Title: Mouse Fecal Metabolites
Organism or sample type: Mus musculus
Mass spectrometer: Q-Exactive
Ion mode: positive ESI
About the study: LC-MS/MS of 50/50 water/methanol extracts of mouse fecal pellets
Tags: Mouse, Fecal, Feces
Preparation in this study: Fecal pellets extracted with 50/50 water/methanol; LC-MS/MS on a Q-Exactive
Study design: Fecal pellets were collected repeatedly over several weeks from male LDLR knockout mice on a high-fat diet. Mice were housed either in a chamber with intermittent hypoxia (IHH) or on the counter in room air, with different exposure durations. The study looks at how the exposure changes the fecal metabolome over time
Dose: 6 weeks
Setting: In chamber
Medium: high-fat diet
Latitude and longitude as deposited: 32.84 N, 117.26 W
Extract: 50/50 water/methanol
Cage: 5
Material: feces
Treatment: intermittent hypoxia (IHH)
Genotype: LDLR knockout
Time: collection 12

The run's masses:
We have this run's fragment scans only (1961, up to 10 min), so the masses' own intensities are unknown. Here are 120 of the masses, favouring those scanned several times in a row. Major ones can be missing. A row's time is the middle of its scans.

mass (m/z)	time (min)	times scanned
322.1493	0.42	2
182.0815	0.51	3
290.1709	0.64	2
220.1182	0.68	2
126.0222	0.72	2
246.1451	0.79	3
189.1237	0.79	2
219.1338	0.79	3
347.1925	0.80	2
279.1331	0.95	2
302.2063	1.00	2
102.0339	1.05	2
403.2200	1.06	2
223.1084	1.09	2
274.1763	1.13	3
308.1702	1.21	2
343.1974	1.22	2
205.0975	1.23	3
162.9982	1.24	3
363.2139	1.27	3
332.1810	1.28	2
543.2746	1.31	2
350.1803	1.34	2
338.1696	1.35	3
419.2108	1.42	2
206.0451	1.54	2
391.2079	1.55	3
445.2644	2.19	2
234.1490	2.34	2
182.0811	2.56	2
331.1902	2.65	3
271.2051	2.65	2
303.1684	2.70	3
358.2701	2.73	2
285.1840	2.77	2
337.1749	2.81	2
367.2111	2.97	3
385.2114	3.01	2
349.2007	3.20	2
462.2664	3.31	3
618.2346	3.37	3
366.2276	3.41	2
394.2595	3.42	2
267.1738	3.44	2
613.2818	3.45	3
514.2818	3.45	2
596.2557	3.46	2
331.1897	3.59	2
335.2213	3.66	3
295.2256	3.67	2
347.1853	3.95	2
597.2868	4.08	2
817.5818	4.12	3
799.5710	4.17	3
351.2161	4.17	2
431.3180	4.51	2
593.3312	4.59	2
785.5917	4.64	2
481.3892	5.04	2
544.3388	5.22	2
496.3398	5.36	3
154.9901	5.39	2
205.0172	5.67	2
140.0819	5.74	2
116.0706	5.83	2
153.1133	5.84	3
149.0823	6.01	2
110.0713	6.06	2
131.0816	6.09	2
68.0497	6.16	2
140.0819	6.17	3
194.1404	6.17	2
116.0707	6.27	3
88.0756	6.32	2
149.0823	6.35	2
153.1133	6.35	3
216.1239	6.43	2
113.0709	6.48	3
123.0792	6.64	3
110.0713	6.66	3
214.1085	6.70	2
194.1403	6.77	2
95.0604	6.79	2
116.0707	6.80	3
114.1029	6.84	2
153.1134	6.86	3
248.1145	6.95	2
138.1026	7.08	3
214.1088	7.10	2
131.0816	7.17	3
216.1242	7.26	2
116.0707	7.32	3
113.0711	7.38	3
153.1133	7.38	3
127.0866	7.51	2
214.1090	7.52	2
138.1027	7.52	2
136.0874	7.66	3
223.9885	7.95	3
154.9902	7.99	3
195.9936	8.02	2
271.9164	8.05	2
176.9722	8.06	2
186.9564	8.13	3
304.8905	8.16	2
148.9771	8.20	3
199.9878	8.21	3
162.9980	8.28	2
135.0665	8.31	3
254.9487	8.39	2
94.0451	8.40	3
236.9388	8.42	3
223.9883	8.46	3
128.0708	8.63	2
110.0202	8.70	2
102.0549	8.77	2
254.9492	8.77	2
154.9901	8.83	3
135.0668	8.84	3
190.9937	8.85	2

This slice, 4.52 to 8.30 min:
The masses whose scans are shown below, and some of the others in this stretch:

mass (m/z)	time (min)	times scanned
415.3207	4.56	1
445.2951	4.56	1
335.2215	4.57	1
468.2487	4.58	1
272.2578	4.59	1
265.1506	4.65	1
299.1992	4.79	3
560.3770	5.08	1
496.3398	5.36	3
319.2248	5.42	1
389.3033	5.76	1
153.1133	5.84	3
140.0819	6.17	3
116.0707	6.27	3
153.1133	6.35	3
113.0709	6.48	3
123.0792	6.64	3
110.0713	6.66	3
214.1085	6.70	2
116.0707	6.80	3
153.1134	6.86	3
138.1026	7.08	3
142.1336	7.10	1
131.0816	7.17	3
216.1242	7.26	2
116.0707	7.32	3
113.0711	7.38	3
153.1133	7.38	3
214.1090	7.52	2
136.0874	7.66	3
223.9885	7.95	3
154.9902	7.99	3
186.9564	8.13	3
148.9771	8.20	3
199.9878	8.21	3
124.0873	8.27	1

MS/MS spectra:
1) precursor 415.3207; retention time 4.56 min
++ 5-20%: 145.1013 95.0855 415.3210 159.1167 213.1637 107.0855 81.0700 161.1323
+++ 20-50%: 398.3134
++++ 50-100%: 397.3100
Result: Composition C27H43O3+; not identified further. Likely class: Steroids and steroid derivatives.
Fragment ions:
  415.3210: precursor
  397.3100: C27H41O2+ (H2O lost)
  213.1637: C16H21+
  161.1323: C12H17+
  159.1167: C12H15+
  145.1013: C11H13+
  107.0855: C8H11+
  95.0855: C7H11+
  81.0700: C6H9+

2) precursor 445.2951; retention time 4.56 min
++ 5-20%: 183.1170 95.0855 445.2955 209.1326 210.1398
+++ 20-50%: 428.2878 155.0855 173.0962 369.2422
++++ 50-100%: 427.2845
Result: Composition C27H41O5+; not identified further. Likely class: Steroids and steroid derivatives.
Fragment ions:
  445.2955: precursor
  427.2845: C27H39O4+ (H2O lost)
  369.2422: C24H33O3+ (C3H8O2 lost)
  210.1398: C16H18+•
  209.1326: C16H17+
  183.1170: C14H15+
  173.0962: C12H13O+
  155.0855: C12H11+
  95.0855: C7H11+

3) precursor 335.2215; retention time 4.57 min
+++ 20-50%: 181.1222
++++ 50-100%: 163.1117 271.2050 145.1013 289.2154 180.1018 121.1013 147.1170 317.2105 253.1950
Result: Ion C20H31O4+, likely [M+H]+ of C20H30O4; structure open.
Possible structures for C20H30O4 [M+H]+ (probability):
  C=CC1(C)CC(O)C2(CCC3C(C)(C(=O)O)CCCC3(C)C2=O)C1 14%
  CC1(C(=O)O)CCCC2(C)C3CCC4CC3(CCC12)CC4C(=O)O 6%
  CC(C)C1=CC23CCC4C(C)(C(=O)O)CCCC4(C)C2CC1OO3 5%
  CC1C(=O)C23CCC4C(C)(C(=O)O)CCCC4(C)C2(O)CCC1C3 4%
  Agathic acid, C=C1CCC2C(C)(C(=O)O)CCCC2(C)C1CCC(C)=CC(=O)O 3%
  not listed 68%
Fragment ions:
  317.2105: C20H29O3+ (H2O lost)
  289.2154: C19H29O2+ (CH2O2 lost)
  271.2050: C19H27O+ (CH2O2 + H2O lost)
  253.1950: C19H25+
  181.1222: C11H17O2+ (C9H14O2 lost)
  163.1117: C11H15O+ (C9H16O3 lost)
  147.1170: C11H15+ (C9H16O4 lost)
  145.1013: C11H13+ (C9H18O4 lost)
  121.1013: C9H13+

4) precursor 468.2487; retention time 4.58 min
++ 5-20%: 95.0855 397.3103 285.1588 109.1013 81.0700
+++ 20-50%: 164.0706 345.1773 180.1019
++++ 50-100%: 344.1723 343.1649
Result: Small ions: 109.1013 C8H13+, 95.0855 C7H11+, 81.0700 C6H9+.

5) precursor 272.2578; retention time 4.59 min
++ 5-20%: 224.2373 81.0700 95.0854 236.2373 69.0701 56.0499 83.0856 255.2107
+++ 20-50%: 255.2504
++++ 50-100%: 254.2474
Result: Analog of SPB 17:1;O2; mass difference -14.0157, -CH2. So [M+H]+ of C16H33NO2. The link is tentative.
Fragment ions:
  254.2474: C16H32NO+ (H2O lost)
  236.2373: C16H30N+ (2 H2O lost)
  224.2373: C15H30N+ (CH4O2 lost)
  95.0854: C7H11+
  83.0856: C6H11+ (C10H23NO2 lost)
  81.0700: C6H9+
  69.0701: C5H9+
  56.0499: C3H6N+

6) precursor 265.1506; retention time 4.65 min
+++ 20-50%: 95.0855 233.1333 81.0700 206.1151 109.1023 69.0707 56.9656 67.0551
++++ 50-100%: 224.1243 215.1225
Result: Small ions: 95.0855 C7H11+, 81.0700 C6H9+.

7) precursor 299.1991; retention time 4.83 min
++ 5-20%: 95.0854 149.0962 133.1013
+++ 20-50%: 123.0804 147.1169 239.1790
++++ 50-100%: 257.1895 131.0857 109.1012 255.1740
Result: Best ion formula, uncertain: C20H27O2+.
Fragment ions:
  257.1895: C18H25O+ (C2H2O lost)
  255.1740: C18H23O+ (C2H4O lost)
  239.1790: C18H23+ (C2H4O2 lost)
  149.0962: C10H13O+ (C10H14O lost)
  147.1169: C11H15+ (C9H12O2 lost)
  133.1013: C10H13+ (C10H14O2 lost)
  131.0857: C10H11+ (C10H16O2 lost)
  123.0804: C8H11O+ (C12H16O lost)
  109.1012: C8H13+ (C12H14O2 lost)
  95.0854: C7H11+

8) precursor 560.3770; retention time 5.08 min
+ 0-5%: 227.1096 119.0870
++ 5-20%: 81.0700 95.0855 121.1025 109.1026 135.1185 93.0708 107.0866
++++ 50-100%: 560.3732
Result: Small ions: 107.0866 C8H11+, 95.0855 C7H11+, 93.0708 C7H9+, 81.0700 C6H9+.

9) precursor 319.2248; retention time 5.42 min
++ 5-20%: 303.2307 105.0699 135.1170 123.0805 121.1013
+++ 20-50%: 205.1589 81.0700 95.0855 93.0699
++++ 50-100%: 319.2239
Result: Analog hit: FA 18:4 | [M+H]+ | delta +42.0106 | +C2H2O. That gives C20H30O3 ([M+H]+). Treat the relationship as a lead only.
Fragment ions:
  319.2239: precursor
  205.1589: C14H21O+ (C6H10O2 lost)
  135.1170: C10H15+ (C10H16O3 lost)
  123.0805: C8H11O+ (C12H20O2 lost)
  121.1013: C9H13+ (C11H18O3 lost)
  105.0699: C8H9+
  95.0855: C7H11+
  93.0699: C7H9+
  81.0700: C6H9+

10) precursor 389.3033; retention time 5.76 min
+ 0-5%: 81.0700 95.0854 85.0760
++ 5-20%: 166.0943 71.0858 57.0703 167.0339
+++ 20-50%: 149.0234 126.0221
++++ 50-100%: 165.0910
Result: Ion C25H41O3+, likely [M+H]+ of C25H40O3; structure open. Likely class: Benzopyrans.
Possible structures for C25H40O3 [M+H]+ (probability):
  CC(=O)C(C)CCCC(C)CCCC1(C)CCc2c(C)c(O)c(C)c(C)c2O1 45%
  CCCCCCCCCCC1(C)CCc2c(C)c(OC(C)=O)c(C)c(C)c2O1 4%
  Cc1c(C)c2c(c(C)c1O)CCC(C)(CCCC(C)CCCC(C)CC=O)O2 (in silico) 3%
  not listed 48%
Fragment ions:
  165.0910: C10H13O2+
  149.0234: C8H5O3+
  71.0858: C5H11+
  57.0703: C4H9+

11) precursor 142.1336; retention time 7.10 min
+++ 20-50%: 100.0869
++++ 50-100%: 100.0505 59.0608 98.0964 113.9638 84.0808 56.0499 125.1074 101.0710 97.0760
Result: Composition C7H16N3+; not identified further.
Fragment ions:
  125.1074: C7H13N2+ (NH3 lost)
  100.0869: C4H10N3+ (C3H6 lost)
  98.0964: C6H12N+ (CH4N2 lost)
  97.0760: C5H9N2+ (C2H7N lost)
  84.0808: C5H10N+ (C2H6N2 lost)
  59.0608: C2H7N2+ (C5H9N lost)
  56.0499: C3H6N+ (C4H10N2 lost)

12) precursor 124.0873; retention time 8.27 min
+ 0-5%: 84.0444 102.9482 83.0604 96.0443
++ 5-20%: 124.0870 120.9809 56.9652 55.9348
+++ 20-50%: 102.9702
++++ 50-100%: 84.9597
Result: Best ion formula, uncertain: C6H10N3+. This spectrum alone may not be enough to confirm it. Some main peaks are unassigned, so the spectrum may be mixed.

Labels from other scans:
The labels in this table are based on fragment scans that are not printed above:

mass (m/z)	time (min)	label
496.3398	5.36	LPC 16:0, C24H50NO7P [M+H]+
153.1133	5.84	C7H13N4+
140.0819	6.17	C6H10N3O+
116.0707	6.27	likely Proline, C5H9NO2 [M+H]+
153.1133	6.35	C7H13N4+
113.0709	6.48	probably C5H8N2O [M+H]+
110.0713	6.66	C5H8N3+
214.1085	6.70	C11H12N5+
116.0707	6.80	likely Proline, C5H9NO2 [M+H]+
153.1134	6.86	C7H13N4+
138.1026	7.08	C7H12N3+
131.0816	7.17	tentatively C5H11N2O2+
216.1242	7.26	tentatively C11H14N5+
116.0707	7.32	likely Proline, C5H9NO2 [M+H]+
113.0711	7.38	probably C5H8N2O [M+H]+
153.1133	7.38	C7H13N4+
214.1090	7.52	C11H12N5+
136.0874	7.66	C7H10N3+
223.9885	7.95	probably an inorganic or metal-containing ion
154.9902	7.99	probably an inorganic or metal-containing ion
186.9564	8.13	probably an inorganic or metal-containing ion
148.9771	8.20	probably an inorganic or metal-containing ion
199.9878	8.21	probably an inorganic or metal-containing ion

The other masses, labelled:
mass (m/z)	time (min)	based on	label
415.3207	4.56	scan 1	C27H43O3+
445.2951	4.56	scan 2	C27H41O5+
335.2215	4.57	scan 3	probably C20H30O4 [M+H]+
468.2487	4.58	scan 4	not assigned
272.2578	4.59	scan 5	probably C16H33NO2 [M+H]+
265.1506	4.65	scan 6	not assigned
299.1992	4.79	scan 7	tentatively C20H27O2+
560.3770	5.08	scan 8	not assigned
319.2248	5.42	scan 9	probably C20H30O3 [M+H]+
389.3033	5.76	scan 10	probably C25H40O3 [M+H]+
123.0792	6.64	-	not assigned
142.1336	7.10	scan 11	C7H16N3+
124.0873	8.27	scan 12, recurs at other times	tentatively C6H10N3+ (the spectrum may be mixed) (perhaps background, or a peak's tail)